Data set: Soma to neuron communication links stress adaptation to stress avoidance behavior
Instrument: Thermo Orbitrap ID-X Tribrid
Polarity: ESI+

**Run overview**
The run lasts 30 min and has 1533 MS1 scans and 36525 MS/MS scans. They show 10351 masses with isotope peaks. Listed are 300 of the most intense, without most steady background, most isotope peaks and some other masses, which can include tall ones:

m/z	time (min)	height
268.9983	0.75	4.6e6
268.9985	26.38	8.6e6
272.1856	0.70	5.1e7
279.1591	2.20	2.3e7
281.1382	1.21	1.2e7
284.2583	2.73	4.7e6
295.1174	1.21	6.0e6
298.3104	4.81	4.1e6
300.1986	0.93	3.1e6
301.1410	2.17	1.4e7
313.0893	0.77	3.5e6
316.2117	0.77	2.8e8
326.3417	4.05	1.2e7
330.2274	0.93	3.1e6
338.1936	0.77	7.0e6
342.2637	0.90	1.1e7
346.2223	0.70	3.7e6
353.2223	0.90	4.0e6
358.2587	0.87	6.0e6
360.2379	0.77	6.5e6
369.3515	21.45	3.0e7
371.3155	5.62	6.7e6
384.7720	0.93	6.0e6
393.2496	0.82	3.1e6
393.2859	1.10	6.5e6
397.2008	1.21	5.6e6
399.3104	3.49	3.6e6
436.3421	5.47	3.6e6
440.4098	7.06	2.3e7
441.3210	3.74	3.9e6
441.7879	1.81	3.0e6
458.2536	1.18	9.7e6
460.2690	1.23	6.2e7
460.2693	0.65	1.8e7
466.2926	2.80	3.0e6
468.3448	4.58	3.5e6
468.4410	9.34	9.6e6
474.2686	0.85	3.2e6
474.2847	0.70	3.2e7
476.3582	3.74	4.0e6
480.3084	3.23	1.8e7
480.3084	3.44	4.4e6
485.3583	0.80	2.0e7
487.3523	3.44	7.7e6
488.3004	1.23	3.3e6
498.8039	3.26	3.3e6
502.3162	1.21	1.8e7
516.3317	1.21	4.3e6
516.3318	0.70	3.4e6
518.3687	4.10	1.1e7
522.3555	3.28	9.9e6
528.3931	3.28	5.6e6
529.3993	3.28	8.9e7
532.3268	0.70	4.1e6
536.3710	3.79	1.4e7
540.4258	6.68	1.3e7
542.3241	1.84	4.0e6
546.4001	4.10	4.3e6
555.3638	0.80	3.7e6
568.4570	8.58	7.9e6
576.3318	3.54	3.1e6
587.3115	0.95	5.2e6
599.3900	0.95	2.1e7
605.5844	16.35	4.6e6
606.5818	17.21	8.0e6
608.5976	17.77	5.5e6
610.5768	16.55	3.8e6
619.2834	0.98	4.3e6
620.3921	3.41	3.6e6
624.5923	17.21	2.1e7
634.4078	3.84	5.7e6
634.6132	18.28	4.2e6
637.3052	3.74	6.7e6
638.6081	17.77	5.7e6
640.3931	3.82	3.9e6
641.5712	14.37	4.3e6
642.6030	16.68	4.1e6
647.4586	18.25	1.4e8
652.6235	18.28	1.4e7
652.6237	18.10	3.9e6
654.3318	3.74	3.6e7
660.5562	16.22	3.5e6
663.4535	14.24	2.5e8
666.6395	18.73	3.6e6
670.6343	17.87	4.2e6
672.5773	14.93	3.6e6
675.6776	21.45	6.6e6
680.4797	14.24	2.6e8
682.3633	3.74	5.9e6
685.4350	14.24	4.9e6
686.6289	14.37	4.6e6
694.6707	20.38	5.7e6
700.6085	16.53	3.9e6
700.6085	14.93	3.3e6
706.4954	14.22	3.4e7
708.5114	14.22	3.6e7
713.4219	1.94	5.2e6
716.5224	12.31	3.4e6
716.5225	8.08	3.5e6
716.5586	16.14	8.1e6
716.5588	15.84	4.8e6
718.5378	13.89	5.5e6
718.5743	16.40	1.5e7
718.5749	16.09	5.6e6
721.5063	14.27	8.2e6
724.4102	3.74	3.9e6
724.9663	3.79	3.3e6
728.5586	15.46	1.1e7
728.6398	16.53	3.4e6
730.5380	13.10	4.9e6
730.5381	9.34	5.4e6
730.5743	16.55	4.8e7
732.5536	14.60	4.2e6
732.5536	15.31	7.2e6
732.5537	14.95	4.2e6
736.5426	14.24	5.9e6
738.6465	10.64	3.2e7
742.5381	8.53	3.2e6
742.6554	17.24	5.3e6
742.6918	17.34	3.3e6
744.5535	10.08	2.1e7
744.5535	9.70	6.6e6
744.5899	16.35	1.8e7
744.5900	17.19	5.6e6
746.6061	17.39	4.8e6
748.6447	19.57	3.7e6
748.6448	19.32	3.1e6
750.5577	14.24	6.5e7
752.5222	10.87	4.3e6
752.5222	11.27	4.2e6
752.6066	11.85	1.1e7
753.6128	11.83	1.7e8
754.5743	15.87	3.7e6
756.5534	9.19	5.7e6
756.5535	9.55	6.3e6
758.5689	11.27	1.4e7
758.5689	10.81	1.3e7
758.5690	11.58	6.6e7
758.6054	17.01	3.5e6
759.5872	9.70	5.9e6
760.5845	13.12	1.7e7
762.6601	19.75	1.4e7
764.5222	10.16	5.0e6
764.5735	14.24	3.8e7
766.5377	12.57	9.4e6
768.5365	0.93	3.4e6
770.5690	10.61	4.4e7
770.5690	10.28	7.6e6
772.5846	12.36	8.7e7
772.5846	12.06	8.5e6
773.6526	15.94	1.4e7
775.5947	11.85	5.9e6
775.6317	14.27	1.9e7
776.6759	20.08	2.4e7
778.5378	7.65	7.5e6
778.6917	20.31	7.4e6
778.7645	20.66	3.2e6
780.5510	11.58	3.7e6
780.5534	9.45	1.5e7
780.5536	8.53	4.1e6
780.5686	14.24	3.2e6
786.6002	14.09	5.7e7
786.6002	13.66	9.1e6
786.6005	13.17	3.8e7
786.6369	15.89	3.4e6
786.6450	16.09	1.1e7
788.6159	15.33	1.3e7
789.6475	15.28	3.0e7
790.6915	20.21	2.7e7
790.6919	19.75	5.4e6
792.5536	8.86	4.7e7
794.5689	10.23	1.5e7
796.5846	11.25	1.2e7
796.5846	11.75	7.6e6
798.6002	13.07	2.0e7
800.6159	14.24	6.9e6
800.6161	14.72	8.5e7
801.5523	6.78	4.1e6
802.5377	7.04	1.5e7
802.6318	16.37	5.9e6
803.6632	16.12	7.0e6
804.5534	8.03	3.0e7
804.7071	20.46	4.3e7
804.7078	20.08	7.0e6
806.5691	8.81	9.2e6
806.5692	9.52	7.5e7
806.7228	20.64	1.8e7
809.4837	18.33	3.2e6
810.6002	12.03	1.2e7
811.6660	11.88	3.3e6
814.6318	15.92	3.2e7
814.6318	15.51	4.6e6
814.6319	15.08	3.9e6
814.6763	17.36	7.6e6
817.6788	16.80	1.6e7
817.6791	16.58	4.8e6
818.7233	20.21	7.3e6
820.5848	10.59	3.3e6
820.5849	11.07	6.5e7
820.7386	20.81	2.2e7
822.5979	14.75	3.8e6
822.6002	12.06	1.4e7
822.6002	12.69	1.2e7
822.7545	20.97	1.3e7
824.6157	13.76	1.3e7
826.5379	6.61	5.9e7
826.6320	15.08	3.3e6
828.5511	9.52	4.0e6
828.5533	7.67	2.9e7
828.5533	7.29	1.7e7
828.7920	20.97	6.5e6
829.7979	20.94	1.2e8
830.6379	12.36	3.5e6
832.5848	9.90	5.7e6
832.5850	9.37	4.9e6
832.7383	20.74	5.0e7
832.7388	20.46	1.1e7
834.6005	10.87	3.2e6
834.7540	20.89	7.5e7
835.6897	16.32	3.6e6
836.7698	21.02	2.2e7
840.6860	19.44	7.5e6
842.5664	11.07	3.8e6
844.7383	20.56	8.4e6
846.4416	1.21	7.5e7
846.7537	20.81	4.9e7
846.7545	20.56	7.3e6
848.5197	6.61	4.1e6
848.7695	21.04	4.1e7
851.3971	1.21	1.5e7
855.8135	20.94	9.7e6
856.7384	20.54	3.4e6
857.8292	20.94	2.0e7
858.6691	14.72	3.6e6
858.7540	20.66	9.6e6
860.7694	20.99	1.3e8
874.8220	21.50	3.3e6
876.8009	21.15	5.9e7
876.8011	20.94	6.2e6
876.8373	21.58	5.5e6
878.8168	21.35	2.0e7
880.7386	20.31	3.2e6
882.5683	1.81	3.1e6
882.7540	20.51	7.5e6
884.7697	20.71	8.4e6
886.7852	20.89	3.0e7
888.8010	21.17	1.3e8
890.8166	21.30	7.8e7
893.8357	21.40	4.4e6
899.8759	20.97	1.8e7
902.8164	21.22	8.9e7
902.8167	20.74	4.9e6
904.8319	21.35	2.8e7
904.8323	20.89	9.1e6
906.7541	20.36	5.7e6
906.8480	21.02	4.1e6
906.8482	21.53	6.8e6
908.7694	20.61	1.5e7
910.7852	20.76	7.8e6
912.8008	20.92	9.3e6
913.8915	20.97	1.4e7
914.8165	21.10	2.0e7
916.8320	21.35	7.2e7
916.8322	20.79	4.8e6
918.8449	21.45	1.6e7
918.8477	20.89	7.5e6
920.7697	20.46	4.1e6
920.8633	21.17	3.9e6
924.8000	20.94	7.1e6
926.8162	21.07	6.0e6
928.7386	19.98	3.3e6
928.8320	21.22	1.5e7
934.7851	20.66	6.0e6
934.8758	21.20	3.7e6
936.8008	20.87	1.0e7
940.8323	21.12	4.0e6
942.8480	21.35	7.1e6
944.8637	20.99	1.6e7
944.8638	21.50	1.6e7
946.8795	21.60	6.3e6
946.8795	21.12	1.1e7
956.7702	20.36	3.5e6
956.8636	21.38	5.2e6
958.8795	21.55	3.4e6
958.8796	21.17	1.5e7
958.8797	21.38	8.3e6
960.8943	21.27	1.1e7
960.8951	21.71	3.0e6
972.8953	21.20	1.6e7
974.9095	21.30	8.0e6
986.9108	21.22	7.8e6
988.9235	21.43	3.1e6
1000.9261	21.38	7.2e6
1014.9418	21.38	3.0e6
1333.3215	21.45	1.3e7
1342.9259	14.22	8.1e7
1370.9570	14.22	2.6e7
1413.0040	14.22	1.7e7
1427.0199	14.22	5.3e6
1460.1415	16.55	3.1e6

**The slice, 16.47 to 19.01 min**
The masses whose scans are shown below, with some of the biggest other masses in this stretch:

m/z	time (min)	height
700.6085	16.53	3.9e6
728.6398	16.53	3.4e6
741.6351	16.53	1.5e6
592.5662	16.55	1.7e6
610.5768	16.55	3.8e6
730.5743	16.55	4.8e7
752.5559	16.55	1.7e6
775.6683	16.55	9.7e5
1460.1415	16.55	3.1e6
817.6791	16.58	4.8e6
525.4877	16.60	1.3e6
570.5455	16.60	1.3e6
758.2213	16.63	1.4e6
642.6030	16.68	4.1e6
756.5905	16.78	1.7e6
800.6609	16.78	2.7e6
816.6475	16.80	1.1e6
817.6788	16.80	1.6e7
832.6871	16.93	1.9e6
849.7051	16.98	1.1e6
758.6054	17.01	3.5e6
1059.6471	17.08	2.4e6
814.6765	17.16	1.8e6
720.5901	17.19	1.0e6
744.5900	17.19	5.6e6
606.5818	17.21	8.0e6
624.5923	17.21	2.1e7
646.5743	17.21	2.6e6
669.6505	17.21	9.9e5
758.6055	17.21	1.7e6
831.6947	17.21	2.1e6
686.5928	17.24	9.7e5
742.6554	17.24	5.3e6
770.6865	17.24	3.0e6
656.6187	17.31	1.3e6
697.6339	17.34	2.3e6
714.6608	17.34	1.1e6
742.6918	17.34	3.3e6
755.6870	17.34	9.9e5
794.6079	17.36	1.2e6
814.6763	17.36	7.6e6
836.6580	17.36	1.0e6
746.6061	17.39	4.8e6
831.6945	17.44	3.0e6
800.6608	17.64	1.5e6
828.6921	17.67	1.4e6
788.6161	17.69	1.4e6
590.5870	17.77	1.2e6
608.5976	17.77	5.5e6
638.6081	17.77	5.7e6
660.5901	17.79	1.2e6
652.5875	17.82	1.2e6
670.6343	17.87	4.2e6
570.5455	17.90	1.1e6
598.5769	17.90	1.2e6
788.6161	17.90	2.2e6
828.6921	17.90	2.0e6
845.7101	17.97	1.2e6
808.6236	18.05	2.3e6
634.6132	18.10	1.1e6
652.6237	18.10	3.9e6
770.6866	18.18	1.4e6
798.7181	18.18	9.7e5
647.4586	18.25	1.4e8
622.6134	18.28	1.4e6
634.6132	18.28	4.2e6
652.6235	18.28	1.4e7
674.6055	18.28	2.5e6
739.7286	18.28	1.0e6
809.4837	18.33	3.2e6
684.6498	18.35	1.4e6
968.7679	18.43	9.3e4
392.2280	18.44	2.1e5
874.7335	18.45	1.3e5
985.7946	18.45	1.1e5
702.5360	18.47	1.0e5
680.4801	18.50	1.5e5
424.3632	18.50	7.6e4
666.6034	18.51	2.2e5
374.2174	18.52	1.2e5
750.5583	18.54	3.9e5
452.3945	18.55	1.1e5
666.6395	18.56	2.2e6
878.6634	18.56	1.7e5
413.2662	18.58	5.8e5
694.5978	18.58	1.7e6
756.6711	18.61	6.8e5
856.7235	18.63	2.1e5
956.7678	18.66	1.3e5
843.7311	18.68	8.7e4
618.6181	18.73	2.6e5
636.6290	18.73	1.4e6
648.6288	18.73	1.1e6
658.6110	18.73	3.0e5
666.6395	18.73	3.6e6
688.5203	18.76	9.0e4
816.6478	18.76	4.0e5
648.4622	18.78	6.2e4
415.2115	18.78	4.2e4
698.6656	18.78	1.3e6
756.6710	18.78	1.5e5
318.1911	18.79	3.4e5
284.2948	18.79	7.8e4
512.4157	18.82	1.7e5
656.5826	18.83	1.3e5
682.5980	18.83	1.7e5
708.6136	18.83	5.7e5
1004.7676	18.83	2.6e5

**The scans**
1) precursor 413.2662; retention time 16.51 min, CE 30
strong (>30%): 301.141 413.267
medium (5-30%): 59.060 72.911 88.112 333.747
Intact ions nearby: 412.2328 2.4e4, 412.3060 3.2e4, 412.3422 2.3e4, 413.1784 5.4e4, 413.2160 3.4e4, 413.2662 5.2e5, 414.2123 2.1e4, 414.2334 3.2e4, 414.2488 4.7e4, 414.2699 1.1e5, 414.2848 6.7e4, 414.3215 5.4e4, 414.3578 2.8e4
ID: Composition C24H38NaO4+; not identified further. This scan alone may not settle the call.

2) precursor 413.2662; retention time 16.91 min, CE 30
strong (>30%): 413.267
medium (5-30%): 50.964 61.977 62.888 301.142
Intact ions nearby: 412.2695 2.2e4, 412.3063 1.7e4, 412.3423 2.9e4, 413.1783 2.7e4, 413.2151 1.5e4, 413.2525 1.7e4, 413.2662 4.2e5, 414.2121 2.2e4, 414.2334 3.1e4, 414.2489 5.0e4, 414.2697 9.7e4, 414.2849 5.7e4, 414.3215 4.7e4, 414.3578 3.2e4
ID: Composition C24H38NaO4+; not identified further. This scan alone may not settle the call.

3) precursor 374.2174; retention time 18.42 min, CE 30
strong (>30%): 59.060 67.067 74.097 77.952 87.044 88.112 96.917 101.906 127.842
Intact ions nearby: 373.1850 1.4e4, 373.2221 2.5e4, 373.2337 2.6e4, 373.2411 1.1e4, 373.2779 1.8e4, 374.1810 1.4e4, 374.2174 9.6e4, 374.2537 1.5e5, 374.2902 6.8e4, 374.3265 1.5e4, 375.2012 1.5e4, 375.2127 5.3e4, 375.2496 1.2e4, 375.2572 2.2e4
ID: Tentative composition C18H32NO7+. This scan alone may not settle the call. Some main peaks are unassigned, so the spectrum may be mixed. The spectrum may be mixed.

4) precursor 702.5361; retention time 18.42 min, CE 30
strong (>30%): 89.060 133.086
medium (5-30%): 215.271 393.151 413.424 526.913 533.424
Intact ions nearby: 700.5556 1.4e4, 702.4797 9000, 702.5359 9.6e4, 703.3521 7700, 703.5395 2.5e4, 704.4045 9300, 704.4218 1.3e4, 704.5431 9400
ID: Tentative composition C35H76NO12+.
Peaks:
  89.060 = C4H9O2+
  133.086 = C6H13O3+

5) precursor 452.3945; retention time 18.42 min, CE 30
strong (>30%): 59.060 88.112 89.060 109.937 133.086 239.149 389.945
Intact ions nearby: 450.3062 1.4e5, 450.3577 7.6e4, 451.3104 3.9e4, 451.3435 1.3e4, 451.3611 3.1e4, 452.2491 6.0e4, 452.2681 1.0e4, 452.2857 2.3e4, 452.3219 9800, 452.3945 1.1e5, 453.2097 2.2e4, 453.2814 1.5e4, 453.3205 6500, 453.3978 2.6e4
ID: Tentative composition C24H54NO6+. Class: Organooxygen compounds.
Peaks:
  239.149 = C10H23O6+

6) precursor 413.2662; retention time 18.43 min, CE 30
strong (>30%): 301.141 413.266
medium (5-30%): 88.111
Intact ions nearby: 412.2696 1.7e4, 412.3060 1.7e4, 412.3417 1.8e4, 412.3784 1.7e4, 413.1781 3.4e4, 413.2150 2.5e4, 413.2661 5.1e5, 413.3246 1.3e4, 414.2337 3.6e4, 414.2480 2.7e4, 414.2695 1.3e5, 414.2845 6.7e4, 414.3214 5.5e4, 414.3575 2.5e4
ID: Composition C24H38NaO4+; not identified further. Class: Benzene and substituted derivatives. This scan alone may not settle the call.
Peaks:
  301.141 = C16H22NaO4+
  413.266 = C24H38NaO4+ precursor
Candidates for C24H38O4 [M+Na]+, with the chance of each:
  Dioctyl Phthalate, CCCCCCCCOC(=O)c1ccccc1C(=O)OCCCCCCCC (20%)
  Diisooctyl phthalate, CC(C)CCCCCOC(=O)c1ccccc1C(=O)OCCCCCC(C)C (7%)
  CCCCCCC(C)OC(=O)c1ccccc1C(=O)OC(C)CCCCCC (4%)
  not listed (69%)

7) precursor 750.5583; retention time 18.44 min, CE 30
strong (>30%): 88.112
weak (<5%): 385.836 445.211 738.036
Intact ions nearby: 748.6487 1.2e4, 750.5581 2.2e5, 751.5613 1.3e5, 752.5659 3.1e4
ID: Ranked ion formulas (unconfirmed): C47H77NO4P+ 0.11. By mass alone: 88.112 C5H14N+.

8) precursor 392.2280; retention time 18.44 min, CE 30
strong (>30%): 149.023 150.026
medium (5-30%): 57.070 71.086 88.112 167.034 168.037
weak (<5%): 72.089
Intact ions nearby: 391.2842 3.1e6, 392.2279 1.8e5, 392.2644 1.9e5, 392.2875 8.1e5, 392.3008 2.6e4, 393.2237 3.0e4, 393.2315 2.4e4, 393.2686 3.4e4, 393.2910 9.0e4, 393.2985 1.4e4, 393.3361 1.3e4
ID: Tentative composition C18H34NO8+. This ion alone may not settle the call. The spectrum may be mixed.
Peaks:
  57.070 = C4H9+
  71.086 = C5H11+
  88.112 = C5H14N+
  149.023 = C8H5O3+
  167.034 = C8H7O4+

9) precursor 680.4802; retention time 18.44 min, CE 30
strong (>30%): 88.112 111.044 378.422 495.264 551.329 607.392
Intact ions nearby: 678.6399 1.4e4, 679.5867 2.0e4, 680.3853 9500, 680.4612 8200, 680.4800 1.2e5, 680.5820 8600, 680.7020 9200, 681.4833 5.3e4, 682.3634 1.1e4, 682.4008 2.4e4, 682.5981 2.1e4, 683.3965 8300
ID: Composition C42H67NO4P+; not identified further. This ion alone may not settle the call.
Peaks:
  495.264 = C30H40O4P+
  551.329 = C34H48O4P+

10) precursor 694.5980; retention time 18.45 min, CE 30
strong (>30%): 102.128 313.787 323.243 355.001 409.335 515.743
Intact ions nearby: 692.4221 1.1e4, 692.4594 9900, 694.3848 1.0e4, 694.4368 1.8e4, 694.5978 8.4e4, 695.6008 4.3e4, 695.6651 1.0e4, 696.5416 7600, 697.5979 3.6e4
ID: Composition C42H80NO6+; not identified further. This scan alone may not settle the call.

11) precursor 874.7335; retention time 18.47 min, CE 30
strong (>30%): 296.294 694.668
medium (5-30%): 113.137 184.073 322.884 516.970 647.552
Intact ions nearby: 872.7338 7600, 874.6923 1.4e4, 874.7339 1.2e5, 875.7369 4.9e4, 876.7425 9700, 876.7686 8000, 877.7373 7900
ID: Tentative composition C50H100NO10+.
Peaks:
  296.294 = C19H38NO+
  694.668 = C44H88NO4+

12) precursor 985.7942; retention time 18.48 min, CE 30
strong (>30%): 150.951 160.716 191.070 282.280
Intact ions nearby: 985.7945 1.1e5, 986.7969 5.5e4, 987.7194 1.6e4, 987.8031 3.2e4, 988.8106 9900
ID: Tentative composition C56H110N2O9P+. This ion alone may not settle the call.

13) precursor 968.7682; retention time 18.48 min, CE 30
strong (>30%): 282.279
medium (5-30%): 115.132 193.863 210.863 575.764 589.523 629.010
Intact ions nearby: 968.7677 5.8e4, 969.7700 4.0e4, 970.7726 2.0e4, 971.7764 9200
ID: Tentative composition C56H107NO9P+. This scan alone may not settle the call.
Peaks:
  282.279 = C18H36NO+

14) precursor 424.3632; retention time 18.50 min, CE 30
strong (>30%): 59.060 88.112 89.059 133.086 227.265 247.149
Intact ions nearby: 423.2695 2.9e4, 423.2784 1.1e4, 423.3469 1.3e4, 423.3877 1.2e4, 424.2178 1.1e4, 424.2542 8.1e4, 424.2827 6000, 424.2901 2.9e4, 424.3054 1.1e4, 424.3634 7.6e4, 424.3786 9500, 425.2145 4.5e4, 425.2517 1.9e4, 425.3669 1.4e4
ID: Tentative composition C22H50NO6+. The spectrum may be mixed.

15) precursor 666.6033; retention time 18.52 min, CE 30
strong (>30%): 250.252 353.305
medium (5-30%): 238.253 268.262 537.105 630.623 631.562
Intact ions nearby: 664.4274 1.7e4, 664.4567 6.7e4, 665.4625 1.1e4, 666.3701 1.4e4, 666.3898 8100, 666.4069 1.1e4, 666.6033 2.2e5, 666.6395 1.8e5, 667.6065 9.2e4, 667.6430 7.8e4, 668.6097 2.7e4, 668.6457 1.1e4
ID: Tentative composition C41H80NO5+.
Peaks:
  238.253 = C16H32N+
  250.252 = C17H32N+
  353.305 = C22H41O3+

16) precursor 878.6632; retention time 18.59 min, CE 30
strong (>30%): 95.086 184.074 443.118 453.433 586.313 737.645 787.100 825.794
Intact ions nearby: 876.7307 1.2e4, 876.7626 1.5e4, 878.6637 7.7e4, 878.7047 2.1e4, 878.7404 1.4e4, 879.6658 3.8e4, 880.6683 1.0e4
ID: Composition C51H93NO8P+; not identified further. Class: Glycerophospholipids. This scan alone may not settle the call.
Peaks:
  95.086 = C7H11+
  184.074 = C5H15NO4P+
  453.433 = C32H55N+•

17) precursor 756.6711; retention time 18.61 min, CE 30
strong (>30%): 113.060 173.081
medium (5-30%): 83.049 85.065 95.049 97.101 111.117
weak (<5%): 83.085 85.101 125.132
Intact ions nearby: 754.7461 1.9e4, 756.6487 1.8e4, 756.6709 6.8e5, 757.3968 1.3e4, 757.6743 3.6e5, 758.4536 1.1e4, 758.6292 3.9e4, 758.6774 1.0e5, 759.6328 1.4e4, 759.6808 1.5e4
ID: Tentative composition C45H90NO7+.
Peaks:
  83.049 = C5H7O+
  85.065 = C5H9O+
  95.049 = C6H7O+
  97.101 = C7H13+
  111.117 = C8H15+
  113.060 = C6H9O2+
  173.081 = C8H13O4+

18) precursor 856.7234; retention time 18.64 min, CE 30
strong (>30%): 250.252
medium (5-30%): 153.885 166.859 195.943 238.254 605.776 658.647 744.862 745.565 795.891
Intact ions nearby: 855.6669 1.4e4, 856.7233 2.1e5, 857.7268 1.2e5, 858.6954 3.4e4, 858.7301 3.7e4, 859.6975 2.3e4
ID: Tentative composition C50H98NO9+.

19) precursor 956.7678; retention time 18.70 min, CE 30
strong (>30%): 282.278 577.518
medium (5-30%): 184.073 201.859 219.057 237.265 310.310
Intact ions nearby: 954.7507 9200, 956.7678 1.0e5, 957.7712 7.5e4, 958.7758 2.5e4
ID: Tentative composition C55H107NO9P+.
Peaks:
  184.073 = C5H15NO4P+
  282.278 = C18H36NO+
  310.310 = C20H40NO+
  577.518 = C37H69O4+

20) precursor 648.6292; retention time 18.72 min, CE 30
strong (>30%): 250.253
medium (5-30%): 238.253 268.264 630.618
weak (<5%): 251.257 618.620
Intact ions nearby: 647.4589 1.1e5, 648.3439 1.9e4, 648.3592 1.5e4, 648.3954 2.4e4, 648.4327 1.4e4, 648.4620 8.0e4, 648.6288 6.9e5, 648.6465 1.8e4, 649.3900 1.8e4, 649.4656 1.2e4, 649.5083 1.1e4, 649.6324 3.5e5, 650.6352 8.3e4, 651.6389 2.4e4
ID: Ion C42H82NO3+, likely [M+H]+ of C42H81NO3; structure open. Class: Sphingolipids.
Peaks:
  238.253 = C16H32N+
  250.253 = C17H32N+
  268.264 = C17H34NO+
  630.618 = C42H80NO2+

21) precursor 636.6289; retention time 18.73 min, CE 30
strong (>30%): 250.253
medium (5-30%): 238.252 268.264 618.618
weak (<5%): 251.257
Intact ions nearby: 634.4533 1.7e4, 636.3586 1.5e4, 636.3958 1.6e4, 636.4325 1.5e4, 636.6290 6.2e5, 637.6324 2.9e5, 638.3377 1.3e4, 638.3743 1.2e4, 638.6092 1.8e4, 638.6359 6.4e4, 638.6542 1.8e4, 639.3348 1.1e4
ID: Composition C41H82NO3+; not identified further. Class: Sphingolipids.
Peaks:
  238.252 = C16H32N+
  250.253 = C17H32N+
  268.264 = C17H34NO+
  618.618 = C41H80NO2+

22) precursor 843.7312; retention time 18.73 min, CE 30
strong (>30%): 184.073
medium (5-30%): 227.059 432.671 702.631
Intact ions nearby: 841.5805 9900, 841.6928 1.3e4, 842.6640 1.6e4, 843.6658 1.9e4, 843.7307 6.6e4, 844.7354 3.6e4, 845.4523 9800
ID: Probably SM 44:1;O2, C49H99N2O6P, as [M+H]+.
Peaks:
  184.073 = C5H15NO4P+

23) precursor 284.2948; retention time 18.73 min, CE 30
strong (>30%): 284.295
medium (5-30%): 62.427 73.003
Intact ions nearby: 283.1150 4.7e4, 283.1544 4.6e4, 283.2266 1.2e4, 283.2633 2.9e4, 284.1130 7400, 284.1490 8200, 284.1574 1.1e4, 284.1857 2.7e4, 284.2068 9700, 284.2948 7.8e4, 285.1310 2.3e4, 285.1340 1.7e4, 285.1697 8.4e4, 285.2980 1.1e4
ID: Tentative composition C18H38NO+. This scan alone may not settle the call.

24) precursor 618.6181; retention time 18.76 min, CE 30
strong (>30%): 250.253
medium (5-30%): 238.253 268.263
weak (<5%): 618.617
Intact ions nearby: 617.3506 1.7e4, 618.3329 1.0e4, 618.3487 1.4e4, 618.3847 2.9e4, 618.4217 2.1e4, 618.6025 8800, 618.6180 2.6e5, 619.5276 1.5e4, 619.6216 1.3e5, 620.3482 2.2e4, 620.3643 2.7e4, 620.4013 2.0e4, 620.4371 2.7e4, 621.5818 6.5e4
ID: Comes out with scan 21, and the two masses fit one molecule, C41H81NO3, as [M+H]+ there and [M+H-H2O]+ here. So this ion is probably C41H80NO2+.
Peaks:
  238.253 = C16H32N+
  250.253 = C17H32N+
  268.263 = C17H34NO+
  618.617 = C41H80NO2+ precursor

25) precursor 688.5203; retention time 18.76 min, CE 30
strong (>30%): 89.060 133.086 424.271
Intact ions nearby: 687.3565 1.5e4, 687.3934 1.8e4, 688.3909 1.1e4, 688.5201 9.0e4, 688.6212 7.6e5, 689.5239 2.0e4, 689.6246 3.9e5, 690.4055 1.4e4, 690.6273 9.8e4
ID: Ion C34H74NO12+, likely [M+NH4]+ of C34H70O12; structure open. The spectrum may be mixed.
Peaks:
  89.060 = C4H9O2+
  133.086 = C6H13O3+
Candidates for C34H70O12 [M+NH4]+, with the chance of each:
  CCCCCCCCCCCCOCCOCCOCCOCCOCCOCCOCCOCCOCCOCCOCCO (18%)
  CCCCCCCOCCOCCOCCOCCOCCOCCOCCOCCOCCOCCOCCOCCCCC (4%)
  CCCCCCOCCOCCOCCOCCOCCOCCOCCOCCOCCOCCOCCOCCCCCC (3%)
  not listed (75%)

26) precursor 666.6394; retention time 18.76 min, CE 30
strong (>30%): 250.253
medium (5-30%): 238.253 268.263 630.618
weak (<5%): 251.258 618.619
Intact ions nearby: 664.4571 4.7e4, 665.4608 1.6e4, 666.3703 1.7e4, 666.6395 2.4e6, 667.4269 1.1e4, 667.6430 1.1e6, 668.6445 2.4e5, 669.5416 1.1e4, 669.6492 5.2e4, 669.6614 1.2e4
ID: Probably Cer 42:1;O3, C42H83NO4, as [M+H]+.
Peaks:
  238.253 = C16H32N+
  250.253 = C17H32N+
  268.263 = C17H34NO+
  630.618 = C42H80NO2+

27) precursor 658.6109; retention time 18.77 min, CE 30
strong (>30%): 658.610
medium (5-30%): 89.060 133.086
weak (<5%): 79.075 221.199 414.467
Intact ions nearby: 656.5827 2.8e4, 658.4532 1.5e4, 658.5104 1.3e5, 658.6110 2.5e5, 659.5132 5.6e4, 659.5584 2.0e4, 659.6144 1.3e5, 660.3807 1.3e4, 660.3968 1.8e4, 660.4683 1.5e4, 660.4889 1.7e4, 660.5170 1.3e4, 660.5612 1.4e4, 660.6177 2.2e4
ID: Appears at about the same time as scan 21, and the two masses fit one molecule, C41H81NO3, as [M+H]+ there and [M+Na]+ here. [M+Na]+ of Cer 41:1;O2, C41H81NO3. This ion alone may not settle the call.

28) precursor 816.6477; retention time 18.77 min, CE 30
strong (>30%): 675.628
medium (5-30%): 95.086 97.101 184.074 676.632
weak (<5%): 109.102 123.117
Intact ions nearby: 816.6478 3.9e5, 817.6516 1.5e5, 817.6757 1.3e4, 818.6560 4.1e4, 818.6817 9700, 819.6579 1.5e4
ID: Composition C46H91NO8P+; not identified further.
Peaks:
  95.086 = C7H11+
  97.101 = C7H13+
  109.102 = C8H13+
  675.628 = C44H83O4+

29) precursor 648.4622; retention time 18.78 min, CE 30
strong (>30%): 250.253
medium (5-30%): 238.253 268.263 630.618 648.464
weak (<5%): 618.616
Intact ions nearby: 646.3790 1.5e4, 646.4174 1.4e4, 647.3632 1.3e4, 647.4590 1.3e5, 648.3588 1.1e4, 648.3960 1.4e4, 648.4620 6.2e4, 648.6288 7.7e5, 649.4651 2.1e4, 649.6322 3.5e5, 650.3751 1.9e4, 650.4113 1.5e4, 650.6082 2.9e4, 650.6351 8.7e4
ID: Tentative composition C42H64O3P+. The selected precursor is its M+1 isotope peak. The spectrum may be mixed.

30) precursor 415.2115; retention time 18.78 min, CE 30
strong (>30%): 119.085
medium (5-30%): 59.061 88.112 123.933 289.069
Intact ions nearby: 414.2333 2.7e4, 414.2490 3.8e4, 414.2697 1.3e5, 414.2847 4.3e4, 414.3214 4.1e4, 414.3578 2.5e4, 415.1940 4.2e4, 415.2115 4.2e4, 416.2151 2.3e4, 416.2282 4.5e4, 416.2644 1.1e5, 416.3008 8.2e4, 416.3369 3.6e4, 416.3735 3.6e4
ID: By mass alone: 119.085 C9H11+, 88.112 C5H14N+, 59.061 C2H7N2+. The spectrum may be mixed.

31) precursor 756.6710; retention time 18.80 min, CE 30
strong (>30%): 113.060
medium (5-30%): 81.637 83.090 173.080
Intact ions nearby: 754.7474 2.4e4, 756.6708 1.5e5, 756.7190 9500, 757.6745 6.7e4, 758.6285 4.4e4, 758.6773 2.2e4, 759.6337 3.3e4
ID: Tentative composition C45H90NO7+. This scan alone may not settle the call.
Peaks:
  113.060 = C6H9O2+
  173.080 = C8H13O4+

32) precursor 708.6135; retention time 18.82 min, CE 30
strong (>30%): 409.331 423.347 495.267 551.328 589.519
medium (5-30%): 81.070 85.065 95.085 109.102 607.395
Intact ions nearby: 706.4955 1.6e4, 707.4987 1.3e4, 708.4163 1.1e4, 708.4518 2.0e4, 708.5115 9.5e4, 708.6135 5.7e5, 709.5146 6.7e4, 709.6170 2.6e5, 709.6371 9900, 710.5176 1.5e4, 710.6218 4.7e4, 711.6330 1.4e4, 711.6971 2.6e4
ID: Tentative composition C43H82NO6+.
Peaks:
  81.070 = C6H9+
  85.065 = C5H9O+
  95.085 = C7H11+
  109.102 = C8H13+
  409.331 = C25H45O4+
  423.347 = C26H47O4+
  589.519 = C38H69O4+

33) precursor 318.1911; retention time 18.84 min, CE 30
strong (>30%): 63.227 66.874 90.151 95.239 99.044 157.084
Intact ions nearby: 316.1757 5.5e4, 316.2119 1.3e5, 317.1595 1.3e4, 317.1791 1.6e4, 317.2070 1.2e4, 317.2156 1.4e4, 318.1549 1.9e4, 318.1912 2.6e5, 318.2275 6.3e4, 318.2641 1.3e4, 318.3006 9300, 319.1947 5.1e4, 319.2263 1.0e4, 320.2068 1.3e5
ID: Tentative composition C15H28NO6+. This scan alone may not settle the call. Some main peaks are unassigned, so the spectrum may be mixed.

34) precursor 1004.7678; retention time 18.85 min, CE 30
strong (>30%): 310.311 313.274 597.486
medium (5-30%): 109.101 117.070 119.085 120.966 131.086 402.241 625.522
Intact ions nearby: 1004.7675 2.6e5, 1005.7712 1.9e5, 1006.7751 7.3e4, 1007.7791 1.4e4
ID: Ion C59H107NO9P+, likely [M+H]+ of C59H106NO9P; structure open. Class: Glycerophospholipids.
Peaks:
  109.101 = C8H13+
  117.070 = C9H9+
  119.085 = C9H11+
  131.086 = C10H11+
  310.311 = C20H40NO+
  402.241 = C27H32NO2+
  597.486 = C39H65O4+
Candidates for C59H106NO9P [M+H]+, with the chance of each:
  CCC=CCC=CCC=CCC=CCC=CCCCC(=O)OC(COC(=O)CCCCCCCCCCCCCCC)COP(=O)(O)OCCNC(=O)CCCCCCCCCCCCCCCCC (27%)
  CCC=CCC=CCC=CCC=CCC=CCCCC(=O)OCC(COP(=O)(O)OCCNC(=O)CCCCCCCCCCCCCCCCC)OC(=O)CCCCCCCCCCCCCCC (22%)
  not listed (51%)

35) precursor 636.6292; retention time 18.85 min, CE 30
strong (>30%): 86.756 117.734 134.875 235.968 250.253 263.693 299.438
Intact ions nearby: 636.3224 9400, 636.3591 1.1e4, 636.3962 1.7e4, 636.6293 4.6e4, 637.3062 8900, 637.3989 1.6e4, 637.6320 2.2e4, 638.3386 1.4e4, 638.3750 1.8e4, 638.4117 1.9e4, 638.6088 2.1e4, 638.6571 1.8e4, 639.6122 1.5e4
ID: Elutes with scan 27, and together they fit one molecule, C41H81NO3, as [M+Na]+ there and [M+H]+ here. Probably Cer 41:1;O2, C41H81NO3, as [M+H]+. Some main peaks are unassigned, so the spectrum may be mixed. The spectrum may be mixed.

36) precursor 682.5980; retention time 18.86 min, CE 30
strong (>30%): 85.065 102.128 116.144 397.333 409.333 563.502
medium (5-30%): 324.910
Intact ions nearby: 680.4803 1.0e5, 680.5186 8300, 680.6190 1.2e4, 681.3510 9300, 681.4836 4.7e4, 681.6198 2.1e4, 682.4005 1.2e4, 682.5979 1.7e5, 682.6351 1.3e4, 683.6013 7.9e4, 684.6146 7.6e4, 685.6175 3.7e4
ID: Composition C41H80NO6+; not identified further.

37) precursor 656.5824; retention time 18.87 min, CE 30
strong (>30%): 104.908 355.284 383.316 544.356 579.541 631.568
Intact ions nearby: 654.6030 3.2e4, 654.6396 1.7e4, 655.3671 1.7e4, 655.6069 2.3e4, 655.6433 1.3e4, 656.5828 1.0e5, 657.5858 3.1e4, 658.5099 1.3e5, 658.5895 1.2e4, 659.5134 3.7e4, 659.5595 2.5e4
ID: Ion C39H78NO6+, likely [M+NH4]+ of C39H74O6; structure open.
Peaks:
  355.284 = C21H39O4+
  383.316 = C23H43O4+

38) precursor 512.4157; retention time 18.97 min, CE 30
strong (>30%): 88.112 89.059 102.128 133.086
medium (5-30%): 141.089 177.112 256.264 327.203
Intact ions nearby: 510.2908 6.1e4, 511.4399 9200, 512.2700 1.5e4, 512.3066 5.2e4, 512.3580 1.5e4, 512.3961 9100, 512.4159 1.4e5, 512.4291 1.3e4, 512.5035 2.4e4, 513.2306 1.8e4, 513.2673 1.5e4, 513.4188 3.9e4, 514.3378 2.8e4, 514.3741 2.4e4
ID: Composition C26H58NO8+; not identified further. Class: Organooxygen compounds.
Peaks:
  89.059 = C4H9O2+
  133.086 = C6H13O3+
  177.112 = C8H17O4+
  256.264 = C16H34NO+

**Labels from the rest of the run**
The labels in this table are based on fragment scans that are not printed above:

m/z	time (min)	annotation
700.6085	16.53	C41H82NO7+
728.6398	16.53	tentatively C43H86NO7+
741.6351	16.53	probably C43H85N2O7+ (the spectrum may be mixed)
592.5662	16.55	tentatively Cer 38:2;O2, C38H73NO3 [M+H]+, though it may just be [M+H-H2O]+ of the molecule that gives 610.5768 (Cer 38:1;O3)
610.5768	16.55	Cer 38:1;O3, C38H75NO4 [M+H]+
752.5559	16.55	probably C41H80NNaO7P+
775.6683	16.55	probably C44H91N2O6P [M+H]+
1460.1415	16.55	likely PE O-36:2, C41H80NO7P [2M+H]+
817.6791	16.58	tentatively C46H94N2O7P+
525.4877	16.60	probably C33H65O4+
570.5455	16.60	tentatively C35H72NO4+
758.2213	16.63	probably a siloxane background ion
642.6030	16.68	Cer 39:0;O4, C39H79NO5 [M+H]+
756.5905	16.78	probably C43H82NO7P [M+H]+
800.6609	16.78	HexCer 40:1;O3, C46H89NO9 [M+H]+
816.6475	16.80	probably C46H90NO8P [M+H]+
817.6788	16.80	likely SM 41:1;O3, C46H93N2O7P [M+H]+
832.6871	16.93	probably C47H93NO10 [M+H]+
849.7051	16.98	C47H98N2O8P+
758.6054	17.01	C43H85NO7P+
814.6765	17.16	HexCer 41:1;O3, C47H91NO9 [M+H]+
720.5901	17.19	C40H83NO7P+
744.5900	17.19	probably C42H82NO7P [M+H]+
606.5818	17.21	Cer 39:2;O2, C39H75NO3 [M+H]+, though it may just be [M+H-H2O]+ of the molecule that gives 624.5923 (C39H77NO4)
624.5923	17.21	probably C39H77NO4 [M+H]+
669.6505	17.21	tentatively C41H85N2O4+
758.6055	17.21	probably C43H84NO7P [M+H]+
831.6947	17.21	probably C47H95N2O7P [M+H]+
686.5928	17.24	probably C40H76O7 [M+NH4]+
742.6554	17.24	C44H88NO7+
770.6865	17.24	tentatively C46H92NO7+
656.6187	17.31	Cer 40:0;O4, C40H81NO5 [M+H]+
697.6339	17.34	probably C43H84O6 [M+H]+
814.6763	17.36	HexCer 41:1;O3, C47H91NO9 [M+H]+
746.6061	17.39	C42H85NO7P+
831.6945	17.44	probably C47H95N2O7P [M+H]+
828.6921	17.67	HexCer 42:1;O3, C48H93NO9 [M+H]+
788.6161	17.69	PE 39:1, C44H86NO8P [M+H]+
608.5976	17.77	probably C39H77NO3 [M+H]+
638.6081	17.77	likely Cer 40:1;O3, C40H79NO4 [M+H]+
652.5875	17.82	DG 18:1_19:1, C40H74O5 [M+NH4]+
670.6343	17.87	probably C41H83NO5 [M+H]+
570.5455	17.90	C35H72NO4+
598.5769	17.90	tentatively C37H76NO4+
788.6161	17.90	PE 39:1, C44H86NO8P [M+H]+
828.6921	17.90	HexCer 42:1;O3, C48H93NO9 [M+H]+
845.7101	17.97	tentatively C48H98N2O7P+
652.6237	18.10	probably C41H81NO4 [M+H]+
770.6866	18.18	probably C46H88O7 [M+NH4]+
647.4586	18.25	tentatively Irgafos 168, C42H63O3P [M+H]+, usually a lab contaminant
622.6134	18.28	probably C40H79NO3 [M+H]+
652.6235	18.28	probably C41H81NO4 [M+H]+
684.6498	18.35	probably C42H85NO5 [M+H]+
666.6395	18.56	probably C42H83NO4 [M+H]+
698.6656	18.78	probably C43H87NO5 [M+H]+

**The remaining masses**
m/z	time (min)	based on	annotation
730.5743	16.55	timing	probably [M+H]+ of the molecule that gives 1460.1415 (likely PE O-36:2)
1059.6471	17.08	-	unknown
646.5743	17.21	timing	probably [M+Na]+ of the molecule that gives 624.5923 (C39H77NO4)
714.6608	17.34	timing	probably [M+NH4]+ of the molecule that gives 697.6339 (C43H84O6)
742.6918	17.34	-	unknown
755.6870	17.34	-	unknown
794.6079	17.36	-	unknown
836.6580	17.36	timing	probably [M+Na]+ of the molecule that gives 814.6763 (HexCer 41:1;O3)
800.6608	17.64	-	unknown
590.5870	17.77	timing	probably [M+H-H2O]+ of the molecule that gives 608.5976 (C39H77NO3)
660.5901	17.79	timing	probably [M+Na]+ of the molecule that gives 638.6081 (likely Cer 40:1;O3)
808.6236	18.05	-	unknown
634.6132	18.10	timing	probably [M+H-H2O]+ of the molecule that gives 652.6237 (C41H81NO4)
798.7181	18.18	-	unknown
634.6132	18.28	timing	probably [M+H-H2O]+ of the molecule that gives 652.6235 (C41H81NO4)
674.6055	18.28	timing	probably [M+Na]+ of the molecule that gives 652.6235 (C41H81NO4)
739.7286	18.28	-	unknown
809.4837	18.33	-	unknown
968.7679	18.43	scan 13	tentatively C56H107NO9P+
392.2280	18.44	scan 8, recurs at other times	tentatively C18H34NO8+ (the spectrum may be mixed) (perhaps background, or a peak's tail)
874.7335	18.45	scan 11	tentatively C50H100NO10+
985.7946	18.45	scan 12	tentatively C56H110N2O9P+
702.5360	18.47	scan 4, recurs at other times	tentatively C35H76NO12+ (perhaps background, or a peak's tail)
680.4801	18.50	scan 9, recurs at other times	probably C42H67NO4P+ (perhaps background, or a peak's tail)
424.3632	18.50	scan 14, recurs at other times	tentatively C22H50NO6+ (the spectrum may be mixed) (perhaps background, or a peak's tail)
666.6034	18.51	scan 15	tentatively C41H80NO5+
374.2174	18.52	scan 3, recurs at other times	tentatively C18H32NO7+ (the spectrum may be mixed) (perhaps background, or a peak's tail)
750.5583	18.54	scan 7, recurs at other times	unknown (perhaps background, or a peak's tail)
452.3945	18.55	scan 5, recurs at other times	tentatively C24H54NO6+ (perhaps background, or a peak's tail)
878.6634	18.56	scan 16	probably C51H93NO8P+
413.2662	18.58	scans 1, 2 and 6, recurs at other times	probably C24H38NaO4+ (perhaps background, or a peak's tail)
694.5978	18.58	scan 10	probably C42H80NO6+
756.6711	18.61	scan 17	tentatively C45H90NO7+
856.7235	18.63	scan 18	tentatively C50H98NO9+
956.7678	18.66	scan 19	tentatively C55H107NO9P+
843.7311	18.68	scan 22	likely SM 44:1;O2, C49H99N2O6P [M+H]+
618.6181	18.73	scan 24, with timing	probably [M+H-H2O]+ of the molecule that gives 636.6290 (likely Cer 41:1;O2)
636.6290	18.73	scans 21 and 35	likely Cer 41:1;O2, C41H81NO3 [M+H]+ (the spectrum may be mixed)
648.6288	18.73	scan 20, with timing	probably [M+H-H2O]+ of the molecule that gives 666.6395 (likely Cer 42:1;O3)
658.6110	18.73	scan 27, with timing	probably [M+Na]+ of the molecule that gives 636.6290 (likely Cer 41:1;O2)
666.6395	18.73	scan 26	likely Cer 42:1;O3, C42H83NO4 [M+H]+
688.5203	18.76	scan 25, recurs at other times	probably C34H70O12 [M+NH4]+ (the spectrum may be mixed) (perhaps background, or a peak's tail)
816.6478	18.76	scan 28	C46H91NO8P+
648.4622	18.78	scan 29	perhaps an isotope peak of C42H64O3P+
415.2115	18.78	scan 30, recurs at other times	unknown (perhaps background, or a peak's tail)
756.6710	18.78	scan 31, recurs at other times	tentatively C45H90NO7+ (perhaps background, or a peak's tail)
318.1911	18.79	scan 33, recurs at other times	tentatively C15H28NO6+ (the spectrum may be mixed) (perhaps background, or a peak's tail)
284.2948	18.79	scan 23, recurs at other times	tentatively C18H38NO+ (perhaps background, or a peak's tail)
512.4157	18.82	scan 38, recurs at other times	C26H58NO8+ (perhaps background, or a peak's tail)
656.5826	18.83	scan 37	probably C39H74O6 [M+NH4]+
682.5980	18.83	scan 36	probably C41H80NO6+
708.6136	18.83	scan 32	tentatively C43H82NO6+
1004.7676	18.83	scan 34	probably C59H106NO9P [M+H]+

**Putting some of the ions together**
- At 16.55 min, 2 masses probably come from one molecule, likely PE O-36:2 (C41H80NO7P): 1460.1415 [2M+H]+ and 730.5743 [M+H]+.
- At 17.21 min, 2 masses probably come from one molecule, C39H77NO4: 624.5923 [M+H]+ and 646.5743 [M+Na]+.
- At 17.34 min, 2 masses probably come from one molecule, C43H84O6: 697.6339 [M+H]+ and 714.6608 [M+NH4]+.
- At 17.36 min, 2 masses probably come from one molecule, HexCer 41:1;O3 (C47H91NO9): 814.6763 [M+H]+ and 836.6580 [M+Na]+.
- At 17.77 min, 2 masses probably come from one molecule, likely Cer 40:1;O3 (C40H79NO4): 638.6081 [M+H]+ and 660.5901 [M+Na]+.
- At 17.77 min, 2 masses probably come from one molecule, C39H77NO3: 608.5976 [M+H]+ and 590.5870 [M+H-H2O]+.
- At 18.10 min, 2 masses probably come from one molecule, C41H81NO4: 652.6237 [M+H]+ and 634.6132 [M+H-H2O]+.
- At 18.28 min, 3 masses probably come from one molecule, C41H81NO4: 652.6235 [M+H]+, 674.6055 [M+Na]+ and 634.6132 [M+H-H2O]+.
- At 18.73 min, 2 masses probably come from one molecule, likely Cer 42:1;O3 (C42H83NO4): 666.6395 [M+H]+ and 648.6288 [M+H-H2O]+.
- At 18.73 min, 3 masses probably come from one molecule, likely Cer 41:1;O2 (C41H81NO3): 636.6290 [M+H]+, 658.6110 [M+Na]+ and 618.6181 [M+H-H2O]+.